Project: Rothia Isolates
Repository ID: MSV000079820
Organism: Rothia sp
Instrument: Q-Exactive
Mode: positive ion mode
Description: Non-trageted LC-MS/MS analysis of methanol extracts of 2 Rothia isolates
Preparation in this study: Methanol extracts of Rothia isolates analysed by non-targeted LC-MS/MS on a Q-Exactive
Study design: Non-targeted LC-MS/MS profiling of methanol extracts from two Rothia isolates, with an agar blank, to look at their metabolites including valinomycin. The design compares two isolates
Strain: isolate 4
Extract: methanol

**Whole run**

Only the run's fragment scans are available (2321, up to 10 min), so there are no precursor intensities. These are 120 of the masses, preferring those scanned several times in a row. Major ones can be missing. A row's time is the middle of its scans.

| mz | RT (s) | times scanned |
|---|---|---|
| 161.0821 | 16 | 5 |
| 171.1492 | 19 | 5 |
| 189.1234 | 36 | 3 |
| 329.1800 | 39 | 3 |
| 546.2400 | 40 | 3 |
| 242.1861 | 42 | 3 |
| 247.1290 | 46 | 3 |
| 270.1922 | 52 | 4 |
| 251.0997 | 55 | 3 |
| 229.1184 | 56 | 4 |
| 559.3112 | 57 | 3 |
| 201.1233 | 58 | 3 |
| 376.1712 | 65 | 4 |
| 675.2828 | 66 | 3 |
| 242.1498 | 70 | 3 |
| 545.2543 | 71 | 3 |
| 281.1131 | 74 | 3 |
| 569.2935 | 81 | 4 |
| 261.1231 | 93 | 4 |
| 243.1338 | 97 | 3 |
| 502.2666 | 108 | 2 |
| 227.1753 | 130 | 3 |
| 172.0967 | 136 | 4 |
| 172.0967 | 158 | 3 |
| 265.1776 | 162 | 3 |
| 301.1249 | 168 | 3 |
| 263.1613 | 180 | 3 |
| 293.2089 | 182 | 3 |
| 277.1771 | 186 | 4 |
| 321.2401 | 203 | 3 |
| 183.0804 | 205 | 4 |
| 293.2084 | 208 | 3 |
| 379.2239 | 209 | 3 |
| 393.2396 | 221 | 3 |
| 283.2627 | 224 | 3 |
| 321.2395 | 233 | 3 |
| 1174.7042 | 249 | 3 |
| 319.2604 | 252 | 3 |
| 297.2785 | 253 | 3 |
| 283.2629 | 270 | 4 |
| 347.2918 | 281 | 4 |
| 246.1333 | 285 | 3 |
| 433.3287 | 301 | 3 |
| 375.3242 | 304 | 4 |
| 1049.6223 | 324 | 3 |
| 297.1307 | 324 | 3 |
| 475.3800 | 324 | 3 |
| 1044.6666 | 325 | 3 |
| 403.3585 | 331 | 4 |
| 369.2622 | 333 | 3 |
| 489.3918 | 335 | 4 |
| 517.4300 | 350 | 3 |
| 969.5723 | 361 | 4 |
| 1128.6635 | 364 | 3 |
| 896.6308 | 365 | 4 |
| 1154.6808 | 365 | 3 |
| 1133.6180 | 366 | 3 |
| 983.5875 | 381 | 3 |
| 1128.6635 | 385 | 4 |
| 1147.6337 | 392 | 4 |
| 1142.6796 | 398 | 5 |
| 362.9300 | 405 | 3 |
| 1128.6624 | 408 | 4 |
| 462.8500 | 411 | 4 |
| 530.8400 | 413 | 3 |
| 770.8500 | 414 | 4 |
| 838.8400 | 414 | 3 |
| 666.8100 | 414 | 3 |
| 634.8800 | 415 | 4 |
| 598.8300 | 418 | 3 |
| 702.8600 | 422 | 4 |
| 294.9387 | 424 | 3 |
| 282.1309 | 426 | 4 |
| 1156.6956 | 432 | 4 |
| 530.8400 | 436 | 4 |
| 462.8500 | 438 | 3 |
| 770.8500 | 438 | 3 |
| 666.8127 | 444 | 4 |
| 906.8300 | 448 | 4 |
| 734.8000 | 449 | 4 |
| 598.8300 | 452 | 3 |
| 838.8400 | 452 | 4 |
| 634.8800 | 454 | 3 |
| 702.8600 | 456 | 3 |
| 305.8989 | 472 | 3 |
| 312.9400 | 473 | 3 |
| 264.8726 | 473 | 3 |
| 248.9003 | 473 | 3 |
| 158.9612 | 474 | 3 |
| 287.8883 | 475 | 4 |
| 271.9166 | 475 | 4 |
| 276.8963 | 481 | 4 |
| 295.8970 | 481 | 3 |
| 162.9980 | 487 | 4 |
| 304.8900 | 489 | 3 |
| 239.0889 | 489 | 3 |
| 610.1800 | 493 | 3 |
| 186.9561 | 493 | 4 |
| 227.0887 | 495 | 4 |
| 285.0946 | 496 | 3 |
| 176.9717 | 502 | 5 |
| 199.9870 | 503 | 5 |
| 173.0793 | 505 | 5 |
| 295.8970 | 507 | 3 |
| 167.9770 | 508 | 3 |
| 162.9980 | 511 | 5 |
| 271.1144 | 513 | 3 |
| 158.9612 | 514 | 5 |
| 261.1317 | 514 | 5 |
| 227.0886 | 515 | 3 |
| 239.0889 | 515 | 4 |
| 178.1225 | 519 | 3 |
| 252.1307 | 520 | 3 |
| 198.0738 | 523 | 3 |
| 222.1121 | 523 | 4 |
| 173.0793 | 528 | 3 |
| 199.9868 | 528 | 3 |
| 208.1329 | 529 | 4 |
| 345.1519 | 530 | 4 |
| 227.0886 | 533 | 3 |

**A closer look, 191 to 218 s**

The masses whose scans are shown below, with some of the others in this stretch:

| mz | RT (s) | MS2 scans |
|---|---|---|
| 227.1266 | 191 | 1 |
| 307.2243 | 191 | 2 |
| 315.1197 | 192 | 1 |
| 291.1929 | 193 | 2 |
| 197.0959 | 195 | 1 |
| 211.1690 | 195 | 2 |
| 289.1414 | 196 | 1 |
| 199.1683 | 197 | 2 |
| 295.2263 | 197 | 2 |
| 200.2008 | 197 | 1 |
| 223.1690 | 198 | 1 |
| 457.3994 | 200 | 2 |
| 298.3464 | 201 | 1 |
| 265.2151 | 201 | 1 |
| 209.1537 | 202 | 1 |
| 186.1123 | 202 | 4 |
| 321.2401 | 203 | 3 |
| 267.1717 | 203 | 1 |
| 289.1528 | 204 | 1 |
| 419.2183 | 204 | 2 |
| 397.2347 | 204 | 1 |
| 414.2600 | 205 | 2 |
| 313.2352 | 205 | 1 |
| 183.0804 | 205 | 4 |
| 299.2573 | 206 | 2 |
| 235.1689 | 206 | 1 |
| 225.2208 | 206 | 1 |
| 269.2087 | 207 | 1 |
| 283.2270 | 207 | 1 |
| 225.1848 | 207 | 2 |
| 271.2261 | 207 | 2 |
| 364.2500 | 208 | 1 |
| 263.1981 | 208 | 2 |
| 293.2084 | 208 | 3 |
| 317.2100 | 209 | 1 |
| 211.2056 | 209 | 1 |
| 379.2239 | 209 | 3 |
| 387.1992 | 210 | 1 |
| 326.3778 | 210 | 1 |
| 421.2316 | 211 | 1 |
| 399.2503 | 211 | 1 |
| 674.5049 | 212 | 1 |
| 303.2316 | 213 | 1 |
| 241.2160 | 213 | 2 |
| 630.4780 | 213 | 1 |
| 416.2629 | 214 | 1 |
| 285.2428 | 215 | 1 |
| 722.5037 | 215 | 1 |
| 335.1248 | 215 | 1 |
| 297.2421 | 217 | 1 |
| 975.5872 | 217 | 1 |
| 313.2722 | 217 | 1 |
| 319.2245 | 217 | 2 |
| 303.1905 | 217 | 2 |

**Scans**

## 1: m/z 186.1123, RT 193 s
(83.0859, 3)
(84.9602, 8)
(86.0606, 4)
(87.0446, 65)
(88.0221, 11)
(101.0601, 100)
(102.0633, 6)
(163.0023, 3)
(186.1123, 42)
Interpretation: The ion is C9H16NO3+. (p = 0.99).
Annotated peaks:
- 86.0606 C4H8NO+
- 87.0446 C4H7O2+ (loss of C5H9NO)
- 101.0601 C5H9O2+ (loss of C4H7NO)
- 186.1123 precursor

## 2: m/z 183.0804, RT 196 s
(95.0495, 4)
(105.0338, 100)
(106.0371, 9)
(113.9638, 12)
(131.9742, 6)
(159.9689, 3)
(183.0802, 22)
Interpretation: [M+H]+ of C13H10O: Benzophenone, O=C(c1ccccc1)c1ccccc1. (p = 0.94). Likely class: Benzene and substituted derivatives.
Ranked candidates for C13H10O [M+H]+:
- Benzophenone, O=C(c1ccccc1)c1ccccc1, p=94%
- something else, p=6%
Annotated peaks:
- 105.0338 C7H5O+ benzoyl
- 183.0802 precursor

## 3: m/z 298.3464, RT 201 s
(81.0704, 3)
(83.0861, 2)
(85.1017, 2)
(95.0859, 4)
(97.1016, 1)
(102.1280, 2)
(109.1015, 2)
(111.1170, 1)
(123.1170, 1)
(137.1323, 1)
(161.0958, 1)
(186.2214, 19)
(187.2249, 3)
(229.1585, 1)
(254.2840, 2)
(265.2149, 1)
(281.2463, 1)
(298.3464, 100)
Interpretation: The ion is C20H44N+. (p = 0.97).
Annotated peaks:
- 83.0861 C6H11+
- 85.1017 C6H13+
- 97.1016 C7H13+
- 102.1280 C6H16N+
- 111.1170 C8H15+
- 186.2214 C12H28N+
- 254.2840 C17H36N+ (loss of C3H8)
- 298.3464 precursor

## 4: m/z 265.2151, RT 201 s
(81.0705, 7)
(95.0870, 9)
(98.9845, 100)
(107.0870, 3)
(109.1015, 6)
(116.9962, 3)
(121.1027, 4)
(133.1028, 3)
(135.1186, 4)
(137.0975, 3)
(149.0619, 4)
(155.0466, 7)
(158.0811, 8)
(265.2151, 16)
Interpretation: Best ion formula, uncertain: C17H29O2+. The call may need more than this one scan. Some main peaks are unassigned, so the spectrum may be mixed.

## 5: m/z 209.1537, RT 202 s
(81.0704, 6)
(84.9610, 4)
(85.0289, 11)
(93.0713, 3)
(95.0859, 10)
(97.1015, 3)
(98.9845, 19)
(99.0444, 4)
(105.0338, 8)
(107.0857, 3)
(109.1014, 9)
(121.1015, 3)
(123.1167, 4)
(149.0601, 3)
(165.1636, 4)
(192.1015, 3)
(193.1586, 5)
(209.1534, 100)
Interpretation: Losses from the precursor: CO2 to 165.1636. By mass alone: 165.1636 C12H21+, 123.1167 C9H15+, 121.1015 C9H13+, 109.1014 C8H13+, 107.0857 C8H11+, 99.0444 C5H7O2+, 97.1015 C7H13+, 95.0859 C7H11+, 85.0289 C4H5O2+, 81.0704 C6H9+.

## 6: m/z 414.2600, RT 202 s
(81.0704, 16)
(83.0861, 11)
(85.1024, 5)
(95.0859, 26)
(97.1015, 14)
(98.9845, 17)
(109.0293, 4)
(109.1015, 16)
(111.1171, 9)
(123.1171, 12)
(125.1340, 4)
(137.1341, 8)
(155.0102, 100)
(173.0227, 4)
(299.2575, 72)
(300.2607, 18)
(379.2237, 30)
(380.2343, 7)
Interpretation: A weak lead: LPA 15:0, C18H37O7P, [M+NH4]+. (p = 0.65).
Annotated peaks:
- 81.0704 C6H9+
- 83.0861 C6H11+
- 95.0859 C7H11+
- 97.1015 C7H13+
- 98.9845 H4O4P+
- 109.1015 C8H13+
- 111.1171 C8H15+
- 123.1171 C9H15+
- 155.0102 C3H8O5P+
- 379.2237 C18H36O6P+ (loss of H2O + NH3)

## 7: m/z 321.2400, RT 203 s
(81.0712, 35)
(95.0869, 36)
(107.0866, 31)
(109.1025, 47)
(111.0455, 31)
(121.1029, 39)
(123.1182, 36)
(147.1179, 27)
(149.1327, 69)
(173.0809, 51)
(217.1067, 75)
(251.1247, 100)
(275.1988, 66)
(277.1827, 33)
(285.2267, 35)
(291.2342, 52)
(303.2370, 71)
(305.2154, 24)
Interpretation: Losses from the precursor: C2H6O to 275.1988.

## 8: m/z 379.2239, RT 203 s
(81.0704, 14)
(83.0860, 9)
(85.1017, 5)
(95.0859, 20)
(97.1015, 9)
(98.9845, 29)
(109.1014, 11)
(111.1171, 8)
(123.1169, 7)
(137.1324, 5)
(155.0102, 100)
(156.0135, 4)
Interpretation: Comes out with scan 6, and together they fit one molecule, C18H37O7P, as [M+NH4]+ there and [M+H-H2O]+ here. A weak lead: LPA 15:0, C18H37O7P, [M+H-H2O]+. This ion alone may not settle the call. (p = 0.50).
Annotated peaks:
- 81.0704 C6H9+
- 83.0860 C6H11+
- 85.1017 C6H13+
- 95.0859 C7H11+
- 97.1015 C7H13+
- 98.9845 H4O4P+
- 109.1014 C8H13+
- 111.1171 C8H15+
- 123.1169 C9H15+
- 137.1324 C10H17+
- 155.0102 C3H8O5P+

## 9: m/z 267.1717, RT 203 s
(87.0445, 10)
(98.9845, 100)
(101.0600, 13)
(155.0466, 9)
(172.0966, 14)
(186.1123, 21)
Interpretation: Tentatively Tributyl phosphate, CCCCOP(=O)(OCCCC)OCCCC (C12H27O4P, [M+H]+). (p = 0.65). Likely class: Organic phosphoric acids and derivatives.
Ranked candidates for C12H27O4P [M+H]+:
- Tributyl phosphate, CCCCOP(=O)(OCCCC)OCCCC, p=65%
- Triisobutyl phosphate, CC(C)COP(=O)(OCC(C)C)OCC(C)C, p=4%
- something else, p=31%
Annotated peaks:
- 98.9845 H4O4P+
- 155.0466 C4H12O4P+

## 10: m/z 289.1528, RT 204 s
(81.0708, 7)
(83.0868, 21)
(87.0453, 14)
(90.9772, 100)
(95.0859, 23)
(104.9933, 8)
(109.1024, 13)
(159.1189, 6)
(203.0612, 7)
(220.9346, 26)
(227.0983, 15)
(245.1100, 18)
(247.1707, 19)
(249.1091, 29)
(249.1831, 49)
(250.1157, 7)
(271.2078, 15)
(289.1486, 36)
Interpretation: Comes out with scan 9, and together they fit one molecule, C12H27O4P, as [M+H]+ there and [M+Na]+ here. That would make the ion C12H27NaO4P+.

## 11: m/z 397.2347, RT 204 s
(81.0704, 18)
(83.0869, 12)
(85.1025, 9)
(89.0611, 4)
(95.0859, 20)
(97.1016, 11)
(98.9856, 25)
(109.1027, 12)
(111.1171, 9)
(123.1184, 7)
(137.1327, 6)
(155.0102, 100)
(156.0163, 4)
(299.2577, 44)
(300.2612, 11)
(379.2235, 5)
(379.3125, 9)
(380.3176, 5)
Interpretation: Comes out with scan 6, and together they fit one molecule, C18H37O7P, as [M+NH4]+ there and [M+H]+ here. Probably LPA 15:0, C18H37O7P, as [M+H]+. (p = 0.87).
Annotated peaks:
- 81.0704 C6H9+
- 95.0859 C7H11+
- 97.1016 C7H13+
- 111.1171 C8H15+
- 137.1327 C10H17+
- 155.0102 C3H8O5P+
- 299.2577 C18H35O3+ (loss of H3PO4)
- 379.2235 C18H36O6P+ (loss of H2O)

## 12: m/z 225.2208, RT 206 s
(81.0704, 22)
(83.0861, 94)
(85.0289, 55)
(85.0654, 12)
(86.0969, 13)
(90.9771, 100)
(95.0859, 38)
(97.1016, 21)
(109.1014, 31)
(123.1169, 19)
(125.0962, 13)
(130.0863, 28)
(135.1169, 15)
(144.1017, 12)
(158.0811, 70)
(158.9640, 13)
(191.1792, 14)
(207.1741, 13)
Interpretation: By mass alone: 125.0962 C8H13O+, 123.1169 C9H15+, 109.1014 C8H13+, 97.1016 C7H13+, 95.0859 C7H11+, 85.0654 C5H9O+, 83.0861 C6H11+, 81.0704 C6H9+.

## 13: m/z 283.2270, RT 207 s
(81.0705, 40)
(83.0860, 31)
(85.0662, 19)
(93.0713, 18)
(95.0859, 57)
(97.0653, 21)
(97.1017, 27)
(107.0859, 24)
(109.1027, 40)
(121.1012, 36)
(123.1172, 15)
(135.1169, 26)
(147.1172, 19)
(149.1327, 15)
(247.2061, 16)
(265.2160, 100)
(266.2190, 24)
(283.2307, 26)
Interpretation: The ion is C17H31O3+. (p = 0.99).
Annotated peaks:
- 81.0705 C6H9+
- 83.0860 C6H11+
- 95.0859 C7H11+
- 97.0653 C6H9O+
- 97.1017 C7H13+
- 107.0859 C8H11+
- 121.1012 C9H13+
- 123.1172 C9H15+
- 135.1169 C10H15+
- 147.1172 C11H15+
- 149.1327 C11H17+
- 247.2061 C17H27O+ (loss of 2 H2O)
- 265.2160 C17H29O2+ (loss of H2O)

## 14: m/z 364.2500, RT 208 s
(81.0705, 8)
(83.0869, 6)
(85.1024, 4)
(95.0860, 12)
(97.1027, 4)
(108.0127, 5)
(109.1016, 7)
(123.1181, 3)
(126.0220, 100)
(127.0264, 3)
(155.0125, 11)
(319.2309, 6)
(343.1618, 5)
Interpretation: [M+H]+, C18H37NO4S, C(CCCCCCCCCCCCC)CC(=O)NCCS(=O)(=O)O, Tau-C16:0 [level 2] The spectrum does not place double bonds or branches. Class: Fatty Acyls.
Annotated peaks:
- 81.0705 C6H9+
- 95.0860 C7H11+
- 109.1016 C8H13+
- 126.0220 C2H8NO3S+

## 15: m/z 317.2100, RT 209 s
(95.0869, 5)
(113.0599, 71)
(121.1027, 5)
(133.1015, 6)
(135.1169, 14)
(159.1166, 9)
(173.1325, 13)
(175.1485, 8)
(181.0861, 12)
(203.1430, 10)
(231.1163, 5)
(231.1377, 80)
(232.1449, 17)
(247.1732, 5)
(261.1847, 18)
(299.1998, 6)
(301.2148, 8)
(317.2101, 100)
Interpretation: Best ion formula, uncertain: C20H29O3+. The call may need more than this one scan. (p = 0.75).
Annotated peaks:
- 113.0599 C6H9O2+
- 133.1015 C10H13+
- 135.1169 C10H15+
- 159.1166 C12H15+
- 173.1325 C13H17+
- 175.1485 C13H19+
- 181.0861 C10H13O3+
- 203.1430 C14H19O+
- 231.1377 C15H19O2+ (loss of C5H10O)
- 232.1449 C15H20O2+•
- 261.1847 C17H25O2+ (loss of C3H4O)
- 299.1998 C20H27O2+ (loss of H2O)
- 317.2101 precursor

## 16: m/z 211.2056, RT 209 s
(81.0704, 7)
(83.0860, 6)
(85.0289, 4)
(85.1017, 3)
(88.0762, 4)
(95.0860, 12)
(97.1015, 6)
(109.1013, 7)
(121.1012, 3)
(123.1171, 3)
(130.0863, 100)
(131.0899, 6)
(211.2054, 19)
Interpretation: C14H27O+; most likely C14H26O as [M+H]+. No structure assigned. Some main peaks are unassigned, so the spectrum may be mixed.

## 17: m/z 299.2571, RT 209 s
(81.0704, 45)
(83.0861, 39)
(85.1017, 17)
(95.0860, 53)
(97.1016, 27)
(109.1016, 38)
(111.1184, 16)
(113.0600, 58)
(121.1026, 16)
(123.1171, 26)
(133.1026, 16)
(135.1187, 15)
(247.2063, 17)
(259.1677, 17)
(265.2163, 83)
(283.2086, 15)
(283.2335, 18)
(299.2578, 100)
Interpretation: The ion is C18H35O3+. (p = 0.98).
Annotated peaks:
- 81.0704 C6H9+
- 83.0861 C6H11+
- 85.1017 C6H13+
- 95.0860 C7H11+
- 97.1016 C7H13+
- 109.1016 C8H13+
- 113.0600 C6H9O2+
- 123.1171 C9H15+
- 247.2063 C17H27O+
- 265.2163 C17H29O2+
- 299.2578 precursor

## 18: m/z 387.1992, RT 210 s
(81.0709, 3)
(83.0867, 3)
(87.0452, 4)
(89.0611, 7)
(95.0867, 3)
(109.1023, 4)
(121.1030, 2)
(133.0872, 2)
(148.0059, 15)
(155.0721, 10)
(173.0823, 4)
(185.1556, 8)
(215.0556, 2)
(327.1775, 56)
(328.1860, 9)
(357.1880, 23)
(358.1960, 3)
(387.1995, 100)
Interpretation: Losses from the precursor: CH2O to 357.1880, C2H4O2 to 327.1775. By mass alone: 173.0823 C9H9N4+.

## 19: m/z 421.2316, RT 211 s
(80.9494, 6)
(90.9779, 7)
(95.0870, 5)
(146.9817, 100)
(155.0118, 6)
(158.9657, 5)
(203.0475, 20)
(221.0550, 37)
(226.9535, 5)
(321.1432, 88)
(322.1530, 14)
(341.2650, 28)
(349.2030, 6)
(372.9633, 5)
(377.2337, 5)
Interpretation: Losses from the precursor: HPO3 to 341.2650. Tentative formulas, best first: C18H39NaO7P+, score 0.59. If right, neutral C18H39O7P, [M+Na]+. Under C18H39NaO7P+: peaks explained: 341.2650 C18H38NaO4+, 321.1432 C12H27NaO6P+, 221.0550 C6H15NaO5P+, 146.9817 C2H5NaO4P+. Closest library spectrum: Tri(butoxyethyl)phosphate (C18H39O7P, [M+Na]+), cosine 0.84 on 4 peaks; too weak to name it.

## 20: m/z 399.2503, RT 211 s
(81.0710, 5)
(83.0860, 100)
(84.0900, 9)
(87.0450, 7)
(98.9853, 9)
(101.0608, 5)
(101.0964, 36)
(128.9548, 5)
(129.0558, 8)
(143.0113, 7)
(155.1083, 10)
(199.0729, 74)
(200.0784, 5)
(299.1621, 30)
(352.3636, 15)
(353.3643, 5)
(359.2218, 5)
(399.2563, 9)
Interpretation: C18H40O7P+; most likely C18H39O7P as [M+H]+. No structure assigned. (p = 0.93). Likely class: Organic phosphoric acids and derivatives. This ion alone may not settle the call.
Annotated peaks:
- 83.0860 C6H11+
- 87.0450 C4H7O2+
- 101.0964 C6H13O+
- 143.0113 C2H8O5P+
- 199.0729 C6H16O5P+
- 299.1621 C12H28O6P+

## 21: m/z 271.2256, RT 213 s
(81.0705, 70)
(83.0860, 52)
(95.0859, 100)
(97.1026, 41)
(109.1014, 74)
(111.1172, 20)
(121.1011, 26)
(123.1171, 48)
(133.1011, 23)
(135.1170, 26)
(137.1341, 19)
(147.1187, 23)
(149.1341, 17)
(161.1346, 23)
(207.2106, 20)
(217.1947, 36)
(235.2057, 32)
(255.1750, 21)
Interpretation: C16H31O3+; most likely C16H30O3 as [M+H]+. No structure assigned. (p = 0.92).
Annotated peaks:
- 81.0705 C6H9+
- 83.0860 C6H11+
- 95.0859 C7H11+
- 109.1014 C8H13+
- 111.1172 C8H15+
- 121.1011 C9H13+
- 123.1171 C9H15+
- 133.1011 C10H13+
- 135.1170 C10H15+
- 207.2106 C15H27+ (loss of CH2O2 + H2O)
- 217.1947 C16H25+ (loss of 3 H2O)
- 235.2057 C16H27O+ (loss of 2 H2O)

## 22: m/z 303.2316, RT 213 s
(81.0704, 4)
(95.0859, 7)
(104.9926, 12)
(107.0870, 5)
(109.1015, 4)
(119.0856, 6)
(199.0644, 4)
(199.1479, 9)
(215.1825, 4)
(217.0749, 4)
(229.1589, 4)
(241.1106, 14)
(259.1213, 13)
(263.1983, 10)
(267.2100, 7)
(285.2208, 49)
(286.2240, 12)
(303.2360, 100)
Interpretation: The ion is C20H31O2+. (p = 1.00).
Ranked candidates for C20H30O2 [M+H]+:
- Norethandrolone, CCC1(O)CCC2C3CCC4=CC(=O)CCC4C3CCC21C, p=7%
- Mibolerone, CC1CC2=CC(=O)CCC2C2CCC3(C)C(CCC3(C)O)C12, p=4%
- something else, p=89%
Annotated peaks:
- 81.0704 C6H9+
- 95.0859 C7H11+
- 109.1015 C8H13+
- 119.0856 C9H11+
- 199.1479 C15H19+
- 229.1589 C16H21O+ (loss of C4H10O)
- 267.2100 C20H27+ (loss of 2 H2O)
- 285.2208 C20H29O+ (loss of H2O)

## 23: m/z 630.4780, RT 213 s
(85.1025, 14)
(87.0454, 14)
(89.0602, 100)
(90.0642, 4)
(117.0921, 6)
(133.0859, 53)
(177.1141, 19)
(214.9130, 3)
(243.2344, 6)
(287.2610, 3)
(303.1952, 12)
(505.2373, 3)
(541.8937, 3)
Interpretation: Tentatively CCCCCCCCCCCOCCOCCOCCOCCOCCOCCOCCOCCOCCOCCO or a related isomer (C31H64O11, [M+NH4]+). (p = 0.57). Likely class: Organooxygen compounds.
Annotated peaks:
- 89.0602 C4H9O2+
- 133.0859 C6H13O3+
- 177.1141 C11H15NO+•
- 303.1952 C19H27O3+

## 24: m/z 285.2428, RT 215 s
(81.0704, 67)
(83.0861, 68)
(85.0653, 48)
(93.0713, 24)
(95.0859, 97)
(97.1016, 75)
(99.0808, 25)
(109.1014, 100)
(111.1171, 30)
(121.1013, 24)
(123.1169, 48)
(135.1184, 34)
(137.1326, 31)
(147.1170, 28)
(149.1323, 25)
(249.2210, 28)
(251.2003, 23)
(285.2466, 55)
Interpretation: Level 3: related to FA 16:1, with +CH2O (+30.0106 Da). Ion C17H33O3+, neutral C17H32O3. Treat the relationship as a lead only.
Annotated peaks:
- 81.0704 C6H9+
- 83.0861 C6H11+
- 85.0653 C5H9O+
- 95.0859 C7H11+
- 97.1016 C7H13+
- 99.0808 C6H11O+
- 109.1014 C8H13+
- 111.1171 C8H15+
- 121.1013 C9H13+
- 123.1169 C9H15+
- 137.1326 C10H17+
- 149.1323 C11H17+
- 249.2210 C17H29O+ (loss of 2 H2O)

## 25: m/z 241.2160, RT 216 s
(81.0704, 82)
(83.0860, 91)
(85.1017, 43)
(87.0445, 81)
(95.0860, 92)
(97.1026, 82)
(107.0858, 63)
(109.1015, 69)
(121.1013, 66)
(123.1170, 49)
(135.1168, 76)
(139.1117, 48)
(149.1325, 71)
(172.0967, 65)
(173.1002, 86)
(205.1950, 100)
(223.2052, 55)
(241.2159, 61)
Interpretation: The ion is C15H29O2+. (p = 1.00).
Annotated peaks:
- 81.0704 C6H9+
- 83.0860 C6H11+
- 85.1017 C6H13+
- 87.0445 C4H7O2+
- 95.0860 C7H11+
- 107.0858 C8H11+
- 109.1015 C8H13+
- 121.1013 C9H13+
- 123.1170 C9H15+
- 139.1117 C9H15O+
- 205.1950 C15H25+ (loss of 2 H2O)
- 223.2052 C15H27O+ (loss of H2O)
- 241.2159 precursor

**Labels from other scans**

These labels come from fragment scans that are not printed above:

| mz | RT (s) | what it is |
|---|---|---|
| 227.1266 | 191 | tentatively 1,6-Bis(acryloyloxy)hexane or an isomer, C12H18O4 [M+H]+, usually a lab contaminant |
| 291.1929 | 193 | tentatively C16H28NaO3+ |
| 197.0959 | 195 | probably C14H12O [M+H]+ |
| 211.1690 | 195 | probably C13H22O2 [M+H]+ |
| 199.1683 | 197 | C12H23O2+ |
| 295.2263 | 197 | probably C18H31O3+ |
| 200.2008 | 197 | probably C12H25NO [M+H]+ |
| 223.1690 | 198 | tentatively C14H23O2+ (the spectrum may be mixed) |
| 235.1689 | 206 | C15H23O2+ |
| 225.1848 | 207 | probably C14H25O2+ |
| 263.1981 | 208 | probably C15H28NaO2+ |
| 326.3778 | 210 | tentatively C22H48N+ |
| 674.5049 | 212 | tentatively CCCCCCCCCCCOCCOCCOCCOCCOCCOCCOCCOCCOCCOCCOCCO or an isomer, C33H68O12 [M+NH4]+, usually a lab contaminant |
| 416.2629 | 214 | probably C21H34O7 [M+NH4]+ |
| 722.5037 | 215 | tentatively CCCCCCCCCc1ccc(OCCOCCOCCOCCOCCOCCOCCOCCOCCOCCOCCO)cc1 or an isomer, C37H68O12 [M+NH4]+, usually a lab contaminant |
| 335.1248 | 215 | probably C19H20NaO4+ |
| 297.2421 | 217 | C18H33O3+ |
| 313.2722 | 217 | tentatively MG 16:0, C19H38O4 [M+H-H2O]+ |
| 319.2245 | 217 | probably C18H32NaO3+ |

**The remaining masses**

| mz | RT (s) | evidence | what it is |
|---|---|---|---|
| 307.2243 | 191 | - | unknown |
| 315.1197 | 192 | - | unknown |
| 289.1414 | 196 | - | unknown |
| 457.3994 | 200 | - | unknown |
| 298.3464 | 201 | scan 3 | C20H44N+ |
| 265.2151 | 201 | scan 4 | tentatively C17H29O2+ (the spectrum may be mixed) |
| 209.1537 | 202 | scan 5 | unknown |
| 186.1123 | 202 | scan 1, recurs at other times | C9H16NO3+ (perhaps background, or a peak's tail) |
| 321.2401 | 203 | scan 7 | unknown |
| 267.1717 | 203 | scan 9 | tentatively Tributyl phosphate, C12H27O4P [M+H]+, usually a lab contaminant |
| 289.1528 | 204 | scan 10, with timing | probably [M+Na]+ of the molecule that gives 267.1717 (tentatively Tributyl phosphate), usually a lab contaminant |
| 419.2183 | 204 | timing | probably [M+Na]+ of the molecule that gives 397.2347 (likely LPA 15:0) |
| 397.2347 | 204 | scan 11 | likely LPA 15:0, C18H37O7P [M+H]+ |
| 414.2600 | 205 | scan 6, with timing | probably [M+NH4]+ of the molecule that gives 397.2347 (likely LPA 15:0) |
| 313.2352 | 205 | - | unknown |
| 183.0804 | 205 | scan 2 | Benzophenone, C13H10O [M+H]+, usually a lab contaminant |
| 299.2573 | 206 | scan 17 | C18H35O3+ |
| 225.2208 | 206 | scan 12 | unknown |
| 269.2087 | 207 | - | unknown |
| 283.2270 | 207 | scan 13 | C17H31O3+ |
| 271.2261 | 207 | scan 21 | probably C16H30O3 [M+H]+ |
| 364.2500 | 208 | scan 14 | putatively Tau-C16:0 or an isomer, C18H37NO4S [M+H]+ |
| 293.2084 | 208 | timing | probably [M+Na]+ of the molecule that gives 271.2261 (C16H30O3) |
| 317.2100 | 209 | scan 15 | tentatively C20H29O3+ |
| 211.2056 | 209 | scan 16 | probably C14H26O [M+H]+ (the spectrum may be mixed) |
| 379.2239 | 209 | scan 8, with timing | probably [M+H-H2O]+ of the molecule that gives 397.2347 (likely LPA 15:0) |
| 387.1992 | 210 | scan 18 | unknown |
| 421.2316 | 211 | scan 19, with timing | probably [M+Na]+ of the molecule that gives 399.2503 (C18H39O7P) |
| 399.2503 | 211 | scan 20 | probably C18H39O7P [M+H]+ |
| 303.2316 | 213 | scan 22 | C20H31O2+ |
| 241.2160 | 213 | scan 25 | C15H29O2+ |
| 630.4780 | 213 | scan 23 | tentatively CCCCCCCCCCCOCCOCCOCCOCCOCCOCCOCCOCCOCCOCCO or an isomer, C31H64O11 [M+NH4]+, usually a lab contaminant |
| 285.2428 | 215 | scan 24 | C17H33O3+ |
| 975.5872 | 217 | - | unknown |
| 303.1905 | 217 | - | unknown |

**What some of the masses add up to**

- At 203 s, 2 masses probably come from one molecule, tentatively Tributyl phosphate (C12H27O4P), usually a lab contaminant: 267.1717 [M+H]+ and 289.1528 [M+Na]+.
- At 204 s, 4 masses probably come from one molecule, likely LPA 15:0 (C18H37O7P): 397.2347 [M+H]+, 419.2183 [M+Na]+, 414.2600 [M+NH4]+ and 379.2239 [M+H-H2O]+.
- At 207 s, 2 masses probably come from one molecule, C16H30O3: 271.2261 [M+H]+ and 293.2084 [M+Na]+.
- At 211 s, 2 masses probably come from one molecule, C18H39O7P: 399.2503 [M+H]+ and 421.2316 [M+Na]+.